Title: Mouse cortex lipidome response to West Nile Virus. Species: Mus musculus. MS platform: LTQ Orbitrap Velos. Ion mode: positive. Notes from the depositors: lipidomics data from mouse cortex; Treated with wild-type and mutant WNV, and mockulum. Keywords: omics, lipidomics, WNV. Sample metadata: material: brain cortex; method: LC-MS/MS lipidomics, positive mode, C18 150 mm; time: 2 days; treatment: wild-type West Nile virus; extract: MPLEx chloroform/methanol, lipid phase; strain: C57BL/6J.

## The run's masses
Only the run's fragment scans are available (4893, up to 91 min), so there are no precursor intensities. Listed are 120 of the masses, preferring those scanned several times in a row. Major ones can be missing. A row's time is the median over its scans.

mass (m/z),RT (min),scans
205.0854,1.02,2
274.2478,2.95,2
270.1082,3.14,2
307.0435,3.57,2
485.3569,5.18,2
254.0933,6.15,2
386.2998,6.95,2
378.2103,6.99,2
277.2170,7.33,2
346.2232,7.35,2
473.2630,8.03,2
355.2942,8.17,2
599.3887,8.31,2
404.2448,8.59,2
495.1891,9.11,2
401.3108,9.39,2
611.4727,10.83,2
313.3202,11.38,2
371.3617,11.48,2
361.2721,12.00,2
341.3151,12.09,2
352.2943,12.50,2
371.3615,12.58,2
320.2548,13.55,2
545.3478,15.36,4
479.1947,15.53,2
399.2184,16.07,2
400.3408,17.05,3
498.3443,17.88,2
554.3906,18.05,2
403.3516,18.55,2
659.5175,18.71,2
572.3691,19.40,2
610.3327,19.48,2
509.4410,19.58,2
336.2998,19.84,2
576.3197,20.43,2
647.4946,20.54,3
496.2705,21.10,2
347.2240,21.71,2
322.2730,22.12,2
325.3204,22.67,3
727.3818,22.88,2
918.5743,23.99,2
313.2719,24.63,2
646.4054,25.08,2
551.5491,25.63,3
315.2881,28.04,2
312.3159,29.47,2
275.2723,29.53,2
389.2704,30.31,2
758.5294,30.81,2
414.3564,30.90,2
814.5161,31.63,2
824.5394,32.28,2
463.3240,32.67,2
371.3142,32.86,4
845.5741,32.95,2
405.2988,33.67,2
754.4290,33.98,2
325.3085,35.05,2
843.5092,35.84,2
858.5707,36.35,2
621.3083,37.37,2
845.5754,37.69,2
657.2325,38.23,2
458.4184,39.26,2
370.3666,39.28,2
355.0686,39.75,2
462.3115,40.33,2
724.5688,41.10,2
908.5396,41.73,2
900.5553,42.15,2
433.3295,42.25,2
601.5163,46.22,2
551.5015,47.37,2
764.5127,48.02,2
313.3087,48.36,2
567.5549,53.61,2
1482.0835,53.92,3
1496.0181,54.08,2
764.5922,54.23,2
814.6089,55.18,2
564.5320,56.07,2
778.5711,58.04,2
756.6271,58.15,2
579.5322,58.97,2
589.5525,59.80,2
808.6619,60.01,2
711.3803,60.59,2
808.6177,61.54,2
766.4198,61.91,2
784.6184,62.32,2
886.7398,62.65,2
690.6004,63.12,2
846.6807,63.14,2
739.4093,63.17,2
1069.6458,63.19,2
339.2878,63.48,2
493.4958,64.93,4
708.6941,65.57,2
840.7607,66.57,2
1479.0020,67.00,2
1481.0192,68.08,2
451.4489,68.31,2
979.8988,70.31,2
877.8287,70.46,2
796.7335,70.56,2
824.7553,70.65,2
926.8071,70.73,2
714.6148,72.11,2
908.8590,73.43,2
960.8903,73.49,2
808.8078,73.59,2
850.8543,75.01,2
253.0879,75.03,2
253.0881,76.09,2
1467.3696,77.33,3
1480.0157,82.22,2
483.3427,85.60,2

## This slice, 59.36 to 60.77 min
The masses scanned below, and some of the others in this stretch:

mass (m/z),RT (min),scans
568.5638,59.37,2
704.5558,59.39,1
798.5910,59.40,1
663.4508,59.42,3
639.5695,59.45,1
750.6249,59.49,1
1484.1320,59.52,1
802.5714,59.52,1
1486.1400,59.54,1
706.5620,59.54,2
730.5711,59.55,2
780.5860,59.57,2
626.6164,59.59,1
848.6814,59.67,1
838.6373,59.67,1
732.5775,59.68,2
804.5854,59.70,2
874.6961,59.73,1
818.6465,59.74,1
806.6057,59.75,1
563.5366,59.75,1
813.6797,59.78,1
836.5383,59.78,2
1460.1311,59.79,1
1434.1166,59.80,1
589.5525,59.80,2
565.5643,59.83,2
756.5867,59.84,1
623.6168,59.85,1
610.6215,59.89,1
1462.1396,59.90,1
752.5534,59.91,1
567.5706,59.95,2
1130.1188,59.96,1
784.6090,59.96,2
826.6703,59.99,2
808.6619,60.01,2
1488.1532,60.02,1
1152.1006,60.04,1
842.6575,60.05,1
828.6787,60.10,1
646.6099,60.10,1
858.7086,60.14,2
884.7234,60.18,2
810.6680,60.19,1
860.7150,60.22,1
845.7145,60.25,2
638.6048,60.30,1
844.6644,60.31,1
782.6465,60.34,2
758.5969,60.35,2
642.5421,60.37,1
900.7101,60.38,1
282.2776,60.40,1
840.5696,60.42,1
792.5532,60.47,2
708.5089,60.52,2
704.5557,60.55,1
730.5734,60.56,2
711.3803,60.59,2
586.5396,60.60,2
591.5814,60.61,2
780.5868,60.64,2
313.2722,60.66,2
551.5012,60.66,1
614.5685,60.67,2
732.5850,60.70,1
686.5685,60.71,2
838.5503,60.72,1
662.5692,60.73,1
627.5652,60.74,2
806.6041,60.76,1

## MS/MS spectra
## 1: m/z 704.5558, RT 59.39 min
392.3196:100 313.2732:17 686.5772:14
Tentative composition C39H79NO7P+. A better scan would help confirm this. Much of the strong signal is not assigned to this ion.

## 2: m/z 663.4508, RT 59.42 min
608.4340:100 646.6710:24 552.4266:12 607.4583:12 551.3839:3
[M+H]+ of C42H63O4P, probably Tris(2,4-di-tert-butylphenyl)phosphate, CC(C)(C)c1ccc(OP(=O)(Oc2ccc(C(C)(C)C)cc2C(C)(C)C)Oc2ccc(C(C)(C)C)cc2C(C)(C)C)c(C(C)(C)C)c1. Confidence 0.77. Class: Organic phosphoric acids and derivatives. A better scan would help confirm this.
Chance of each structure for C42H63O4P [M+H]+:
  Tris(2,4-di-tert-butylphenyl)phosphate, CC(C)(C)c1ccc(OP(=O)(Oc2ccc(C(C)(C)C)cc2C(C)(C)C)Oc2ccc(C(C)(C)C)cc2C(C)(C)C)c(C(C)(C)C)c1: 0.77
  not listed: 0.23
Peak assignments:
  608.4340 C39H61O3P+•

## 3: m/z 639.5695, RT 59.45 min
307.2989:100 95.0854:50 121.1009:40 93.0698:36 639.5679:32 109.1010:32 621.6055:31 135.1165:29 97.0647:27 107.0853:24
Tentative composition C43H75O3+.
Peak assignments:
  639.5679 C43H75O3+ (precursor)
  307.2989 C21H39O+
  135.1165 C10H15+
  121.1009 C9H13+
  109.1010 C8H13+
  107.0853 C8H11+
  97.0647 C6H9O+
  95.0854 C7H11+
  93.0698 C7H9+

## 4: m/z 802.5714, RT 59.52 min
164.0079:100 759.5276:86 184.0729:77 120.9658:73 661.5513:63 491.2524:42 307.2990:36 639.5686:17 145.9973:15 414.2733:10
Tentative composition C45H82NNaO7P+. Confidence 0.88. Class: Glycerophospholipids.
Peak assignments:
  759.5276 C43H77NaO7P+ (C2H5N lost)
  661.5513 C43H74NaO3+
  491.2524 C25H41NaO6P+
  414.2733 C20H42NNaO4P+
  307.2990 C21H39O+
  164.0079 C2H8NNaO4P+
  145.9973 C2H6NNaO3P+

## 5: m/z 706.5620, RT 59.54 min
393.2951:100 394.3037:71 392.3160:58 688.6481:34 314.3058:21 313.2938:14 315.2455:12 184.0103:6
Tentative composition C39H79NO7P+. The selected precursor is its M+2 isotope peak.

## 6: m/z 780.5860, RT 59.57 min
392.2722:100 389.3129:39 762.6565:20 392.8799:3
Tentative composition C45H83NO7P+.

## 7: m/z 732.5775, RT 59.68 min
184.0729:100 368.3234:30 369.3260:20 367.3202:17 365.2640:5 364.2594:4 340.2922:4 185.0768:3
Tentative composition C41H81NO7P+. The selected precursor is its M+2 isotope peak. Confidence 0.51.

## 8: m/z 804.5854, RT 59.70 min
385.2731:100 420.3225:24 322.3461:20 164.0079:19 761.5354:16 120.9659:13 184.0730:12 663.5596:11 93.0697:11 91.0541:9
Ion formula C47H83NO7P+; adduct and structure open. Confidence 1.00.
Peak assignments:
  761.5354 C44H76NO7P+•
  420.3225 C22H47NO4P+
  385.2731 C25H37O3+
  322.3461 C22H44N+
  184.0730 C5H15NO4P+
  93.0697 C7H9+
  91.0541 C7H7+

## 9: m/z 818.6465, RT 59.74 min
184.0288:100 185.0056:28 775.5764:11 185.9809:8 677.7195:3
A weak lead: HexCer 41:2;O2, C47H89NO8, [M+Na]+. Another ion of the same compound would help confirm this. Confidence 0.67.
Peak assignments:
  185.0056 C5H6NaO6+

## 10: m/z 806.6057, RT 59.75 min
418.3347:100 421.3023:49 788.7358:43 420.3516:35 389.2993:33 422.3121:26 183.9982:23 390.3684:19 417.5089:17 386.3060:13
Tentative composition C47H85NO7P+. A better scan would help confirm this. Confidence 0.71.
Peak assignments:
  386.3060 C25H40NO2+

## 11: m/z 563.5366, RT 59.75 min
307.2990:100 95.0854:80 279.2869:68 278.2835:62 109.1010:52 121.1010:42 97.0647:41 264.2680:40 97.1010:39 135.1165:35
Low-mass fragments fit 135.1165 C10H15+, 121.1010 C9H13+, 109.1010 C8H13+, 97.1010 C7H13+, 97.0647 C6H9O+, 95.0854 C7H11+.

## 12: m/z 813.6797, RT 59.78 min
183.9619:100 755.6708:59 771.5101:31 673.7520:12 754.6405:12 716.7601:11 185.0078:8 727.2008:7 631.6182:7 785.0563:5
Tentative composition C47H94N2O6P+. A better scan would help confirm this. Much of the strong signal is not assigned to this ion.

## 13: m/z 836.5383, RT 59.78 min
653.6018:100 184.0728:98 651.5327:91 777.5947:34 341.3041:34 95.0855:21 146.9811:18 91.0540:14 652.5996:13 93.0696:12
Ion formula C46H79NO10P+; adduct and structure open. Confidence 0.98. Class: Glycerophospholipids.
Peak assignments:
  652.5996 C44H78NO2+
  341.3041 C21H41O3+
  184.0728 C5H15NO4P+
  95.0855 C7H11+
  93.0696 C7H9+
  91.0540 C7H7+

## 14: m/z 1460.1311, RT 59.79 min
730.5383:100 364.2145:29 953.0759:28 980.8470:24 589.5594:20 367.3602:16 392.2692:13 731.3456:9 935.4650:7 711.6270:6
Tentative composition C82H161N2O14P2+. Another ion of the same compound would help confirm this. Much of the strong signal is not assigned to this ion.

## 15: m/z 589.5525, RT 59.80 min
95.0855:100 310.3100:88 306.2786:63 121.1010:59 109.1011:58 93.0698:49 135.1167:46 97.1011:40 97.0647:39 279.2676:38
Tentative composition C39H73O3+. Confidence 0.59.
Peak assignments:
  279.2676 C19H35O+
  135.1167 C10H15+
  121.1010 C9H13+
  109.1011 C8H13+
  97.1011 C7H13+
  97.0647 C6H9O+
  95.0855 C7H11+
  93.0698 C7H9+

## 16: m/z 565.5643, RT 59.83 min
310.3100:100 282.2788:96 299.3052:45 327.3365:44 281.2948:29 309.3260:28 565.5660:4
Likely N-[2-(hexadecanoylamino)ethyl]octadecanamide, CCCCCCCCCCCCCCCCCC(=O)NCCNC(=O)CCCCCCCCCCCCCCC or a close isomer (C36H72N2O2, [M+H]+). Confidence 0.73.
Peak assignments:
  565.5660 C36H73N2O2+ (precursor)
  327.3365 C20H43N2O+
  310.3100 C20H40NO+
  309.3260 C20H41N2+
  299.3052 C18H39N2O+
  282.2788 C18H36NO+
  281.2948 C18H37N2+

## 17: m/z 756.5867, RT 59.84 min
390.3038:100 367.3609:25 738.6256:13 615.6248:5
Ion formula C43H83NO7P+; adduct and structure open. A better scan would help confirm this. Confidence 0.97.

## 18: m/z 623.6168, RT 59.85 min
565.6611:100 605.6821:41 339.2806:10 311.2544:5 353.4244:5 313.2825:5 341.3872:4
Reads as inorganic or metal-containing ion. A better scan would help confirm this. Confidence 0.78.

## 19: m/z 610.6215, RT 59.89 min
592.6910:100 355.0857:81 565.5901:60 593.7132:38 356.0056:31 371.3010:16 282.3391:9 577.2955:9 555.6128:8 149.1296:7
Reads as siloxane background ion. A better scan would help confirm this. Confidence 0.93.

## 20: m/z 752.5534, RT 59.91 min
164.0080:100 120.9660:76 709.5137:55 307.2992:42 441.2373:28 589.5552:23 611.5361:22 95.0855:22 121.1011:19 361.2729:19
Tentative composition C43H79NO7P+. A better scan would help confirm this. Confidence 0.59.
Peak assignments:
  709.5137 C41H74O7P+ (C2H5N lost)
  611.5361 C41H71O3+
  589.5552 C39H73O3+
  441.2373 C23H38O6P+
  361.2729 C23H37O3+
  307.2992 C21H39O+
  121.1011 C9H13+
  95.0855 C7H11+

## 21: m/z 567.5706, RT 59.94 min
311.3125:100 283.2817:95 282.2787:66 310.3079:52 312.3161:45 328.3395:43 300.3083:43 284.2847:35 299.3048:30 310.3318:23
Ion formula C36H73N2O2+; adduct and structure open. The selected precursor is its M+2 isotope peak.

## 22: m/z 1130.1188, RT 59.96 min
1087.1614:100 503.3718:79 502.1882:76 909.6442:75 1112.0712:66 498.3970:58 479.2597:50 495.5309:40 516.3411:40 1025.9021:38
Ion formula C72H145N4O4+; adduct and structure open. Another ion of the same compound would help confirm this. Much of the strong signal is not assigned to this ion.

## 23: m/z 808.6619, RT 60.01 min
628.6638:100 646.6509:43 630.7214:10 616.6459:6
Ion formula C48H90NO8+; adduct and structure open. A better scan would help confirm this.

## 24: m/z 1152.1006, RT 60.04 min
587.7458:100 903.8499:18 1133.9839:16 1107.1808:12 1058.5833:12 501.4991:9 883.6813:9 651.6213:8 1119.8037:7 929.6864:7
Ion formula C72H144N4NaO4+; adduct and structure open. Another ion of the same compound would help confirm this. Much of the strong signal is not assigned to this ion.

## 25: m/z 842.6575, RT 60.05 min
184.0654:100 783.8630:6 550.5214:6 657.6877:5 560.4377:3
Ion formula C48H93NO8P+; adduct and structure open. A better scan would help confirm this.

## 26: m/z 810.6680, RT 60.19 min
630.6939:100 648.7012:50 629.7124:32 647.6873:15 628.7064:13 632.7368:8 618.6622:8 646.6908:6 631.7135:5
Tentative composition C48H90NO8+. The selected precursor is its M+2 isotope peak.

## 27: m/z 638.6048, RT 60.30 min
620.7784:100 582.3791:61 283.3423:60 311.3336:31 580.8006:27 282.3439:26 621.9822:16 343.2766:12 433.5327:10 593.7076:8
Tentative composition C40H80NO4+. A better scan would help confirm this. Much of the strong signal is not assigned to this ion.

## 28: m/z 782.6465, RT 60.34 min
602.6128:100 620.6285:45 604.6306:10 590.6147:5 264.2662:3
Ion formula C46H88NO8+; adduct and structure open. A better scan would help confirm this.

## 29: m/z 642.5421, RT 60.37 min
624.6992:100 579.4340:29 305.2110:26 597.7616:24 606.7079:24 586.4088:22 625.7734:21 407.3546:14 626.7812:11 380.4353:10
Tentative composition C41H72NO4+.

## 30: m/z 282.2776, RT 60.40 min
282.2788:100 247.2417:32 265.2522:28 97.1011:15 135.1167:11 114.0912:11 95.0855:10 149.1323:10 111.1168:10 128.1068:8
A weak lead: FA 18:1 amide, C18H35NO, [M+H]+. Confidence 0.53.
Peak assignments:
  282.2788 C18H36NO+ (precursor)
  265.2522 C18H33O+ (NH3 lost)
  247.2417 C18H31+ (H2O + NH3 lost)
  149.1323 C11H17+
  135.1167 C10H15+
  128.1068 C7H14NO+
  114.0912 C6H12NO+
  111.1168 C8H15+
  97.1011 C7H13+
  95.0855 C7H11+

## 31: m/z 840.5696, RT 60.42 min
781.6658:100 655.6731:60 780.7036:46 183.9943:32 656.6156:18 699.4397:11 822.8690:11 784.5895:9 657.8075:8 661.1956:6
Tentative composition C46H83NO10P+. A better scan would help confirm this.

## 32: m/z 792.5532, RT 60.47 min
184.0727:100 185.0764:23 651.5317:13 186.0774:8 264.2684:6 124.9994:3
Tentative composition C45H79NO8P+. A better scan would help confirm this. Confidence 0.78.
Peak assignments:
  264.2684 C18H34N+
  184.0727 C5H15NO4P+

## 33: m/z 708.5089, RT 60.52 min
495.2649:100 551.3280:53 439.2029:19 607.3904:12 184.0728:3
Formula candidates: C44H71NO4P+, score 0.12.

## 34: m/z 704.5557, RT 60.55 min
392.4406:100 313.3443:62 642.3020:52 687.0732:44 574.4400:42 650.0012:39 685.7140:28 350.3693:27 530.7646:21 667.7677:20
Tentative composition C39H79NO7P+. A better scan would help confirm this.

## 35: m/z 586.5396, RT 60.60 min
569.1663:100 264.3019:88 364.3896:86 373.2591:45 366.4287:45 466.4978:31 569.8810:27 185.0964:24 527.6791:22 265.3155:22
Ion formula C35H72NO5+; adduct and structure open. A better scan would help confirm this.

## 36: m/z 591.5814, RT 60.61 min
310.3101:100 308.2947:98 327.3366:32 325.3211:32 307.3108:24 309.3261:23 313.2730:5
Tentatively N-[2-[[(Z)-octadec-9-enoyl]amino]ethyl]octadecanamide, CCCCCCCCC=CCCCCCCCC(=O)NCCNC(=O)CCCCCCCCCCCCCCCCC or a related isomer (C38H74N2O2, [M+H]+). Confidence 0.64.
Peak assignments:
  327.3366 C20H43N2O+
  325.3211 C20H41N2O+
  310.3101 C20H40NO+
  309.3261 C20H41N2+
  308.2947 C20H38NO+
  307.3108 C20H39N2+

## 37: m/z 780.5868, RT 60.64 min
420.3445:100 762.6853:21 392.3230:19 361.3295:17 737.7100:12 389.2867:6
Tentative composition C45H83NO7P+.

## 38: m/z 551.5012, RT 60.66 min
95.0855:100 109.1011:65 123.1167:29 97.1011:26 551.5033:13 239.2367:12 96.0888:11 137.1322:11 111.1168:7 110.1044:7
Ion formula C35H67O4+; adduct and structure open. Confidence 1.00.
Peak assignments:
  551.5033 C35H67O4+ (precursor)
  239.2367 C16H31O+
  137.1322 C10H17+
  123.1167 C9H15+
  111.1168 C8H15+
  109.1011 C8H13+
  97.1011 C7H13+
  95.0855 C7H11+

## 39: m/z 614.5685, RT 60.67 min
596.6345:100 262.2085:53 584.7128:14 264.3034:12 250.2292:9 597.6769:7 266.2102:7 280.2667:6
Tentative composition C37H76NO5+. A better scan would help confirm this.

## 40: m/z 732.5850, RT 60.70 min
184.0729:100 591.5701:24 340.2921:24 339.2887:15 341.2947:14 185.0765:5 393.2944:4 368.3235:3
Tentative composition C41H83NO7P+. Confidence 0.81.
Peak assignments:
  591.5701 C39H75O3+
  339.2887 C21H39O3+
  184.0729 C5H15NO4P+

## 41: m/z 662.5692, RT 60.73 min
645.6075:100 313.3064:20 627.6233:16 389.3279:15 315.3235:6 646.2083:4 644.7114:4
Ion formula C41H76NO5+; adduct and structure open. A better scan would help confirm this. Much of the strong signal is not assigned to this ion.

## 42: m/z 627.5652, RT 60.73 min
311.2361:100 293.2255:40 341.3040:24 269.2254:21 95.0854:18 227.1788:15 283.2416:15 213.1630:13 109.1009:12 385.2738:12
Formula candidates: C37H75N2O5+, score 0.49. Low-mass fragments fit 109.1009 C8H13+, 95.0854 C7H11+.

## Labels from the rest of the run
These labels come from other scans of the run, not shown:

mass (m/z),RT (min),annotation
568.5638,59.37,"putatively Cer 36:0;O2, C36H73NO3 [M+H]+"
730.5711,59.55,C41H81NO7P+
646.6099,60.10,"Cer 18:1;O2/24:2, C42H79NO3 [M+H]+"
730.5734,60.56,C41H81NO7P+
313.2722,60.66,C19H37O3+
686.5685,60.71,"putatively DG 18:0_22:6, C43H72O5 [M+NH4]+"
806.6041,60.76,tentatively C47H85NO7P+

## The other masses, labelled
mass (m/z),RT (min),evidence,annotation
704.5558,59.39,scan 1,tentatively C39H79NO7P+ (the spectrum may be mixed)
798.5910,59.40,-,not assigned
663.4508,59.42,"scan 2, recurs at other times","likely Tris(2,4-di-tert-butylphenyl)phosphate, C42H63O4P [M+H]+, usually a lab contaminant (perhaps background, or a peak's tail)"
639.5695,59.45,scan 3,tentatively C43H75O3+
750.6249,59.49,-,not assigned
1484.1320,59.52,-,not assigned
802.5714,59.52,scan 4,tentatively C45H82NNaO7P+
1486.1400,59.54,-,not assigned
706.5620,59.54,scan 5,perhaps an isotope peak of C39H79NO7P+
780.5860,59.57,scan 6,tentatively C45H83NO7P+
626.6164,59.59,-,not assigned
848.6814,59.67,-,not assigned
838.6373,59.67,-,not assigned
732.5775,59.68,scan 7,perhaps an isotope peak of C41H81NO7P+
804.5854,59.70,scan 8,C47H83NO7P+
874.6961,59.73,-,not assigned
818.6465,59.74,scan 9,"tentatively HexCer 41:2;O2, C47H89NO8 [M+Na]+"
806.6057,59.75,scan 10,tentatively C47H85NO7P+
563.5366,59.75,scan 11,not assigned
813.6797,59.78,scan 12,tentatively C47H94N2O6P+ (the spectrum may be mixed)
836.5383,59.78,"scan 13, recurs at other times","C46H79NO10P+ (perhaps background, or a peak's tail)"
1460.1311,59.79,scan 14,tentatively C82H161N2O14P2+ (the spectrum may be mixed)
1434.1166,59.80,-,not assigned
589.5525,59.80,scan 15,tentatively C39H73O3+
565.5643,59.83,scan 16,"likely N-[2-(hexadecanoylamino)ethyl]octadecanamide or an isomer, C36H72N2O2 [M+H]+, usually a lab contaminant"
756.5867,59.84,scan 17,probably C43H83NO7P+
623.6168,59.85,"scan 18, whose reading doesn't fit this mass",not assigned
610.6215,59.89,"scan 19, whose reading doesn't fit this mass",not assigned
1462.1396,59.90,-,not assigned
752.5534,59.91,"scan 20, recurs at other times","tentatively C43H79NO7P+ (perhaps background, or a peak's tail)"
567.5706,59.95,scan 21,perhaps an isotope peak of C36H73N2O2+
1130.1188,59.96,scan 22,probably C72H145N4O4+ (the spectrum may be mixed)
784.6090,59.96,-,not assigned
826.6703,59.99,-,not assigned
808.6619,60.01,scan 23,probably C48H90NO8+
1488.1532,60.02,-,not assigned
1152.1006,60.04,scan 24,probably C72H144N4NaO4+ (the spectrum may be mixed)
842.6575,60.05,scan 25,probably C48H93NO8P+
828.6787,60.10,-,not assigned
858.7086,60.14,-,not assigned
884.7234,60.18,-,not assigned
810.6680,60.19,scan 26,perhaps an isotope peak of C48H90NO8+
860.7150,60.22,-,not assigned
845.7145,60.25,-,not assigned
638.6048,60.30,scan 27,tentatively C40H80NO4+ (the spectrum may be mixed)
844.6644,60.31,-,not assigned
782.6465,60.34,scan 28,probably C46H88NO8+
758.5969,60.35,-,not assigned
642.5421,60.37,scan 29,tentatively C41H72NO4+
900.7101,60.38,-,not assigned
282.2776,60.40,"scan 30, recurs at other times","tentatively FA 18:1 amide, C18H35NO [M+H]+, usually a lab contaminant (perhaps background, or a peak's tail)"
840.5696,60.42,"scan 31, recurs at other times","tentatively C46H83NO10P+ (perhaps background, or a peak's tail)"
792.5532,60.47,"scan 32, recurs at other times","tentatively C45H79NO8P+ (perhaps background, or a peak's tail)"
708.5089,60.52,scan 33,not assigned
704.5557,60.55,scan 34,tentatively C39H79NO7P+
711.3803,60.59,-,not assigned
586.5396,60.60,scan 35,probably C35H72NO5+
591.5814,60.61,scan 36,"tentatively N-[2-[[(Z)-octadec-9-enoyl]amino]ethyl]octadecanamide or an isomer, C38H74N2O2 [M+H]+, usually a lab contaminant"
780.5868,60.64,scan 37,tentatively C45H83NO7P+
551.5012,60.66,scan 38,C35H67O4+
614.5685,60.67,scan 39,tentatively C37H76NO5+
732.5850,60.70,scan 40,tentatively C41H83NO7P+
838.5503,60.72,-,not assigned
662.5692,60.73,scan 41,probably C41H76NO5+ (the spectrum may be mixed)
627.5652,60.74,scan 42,not assigned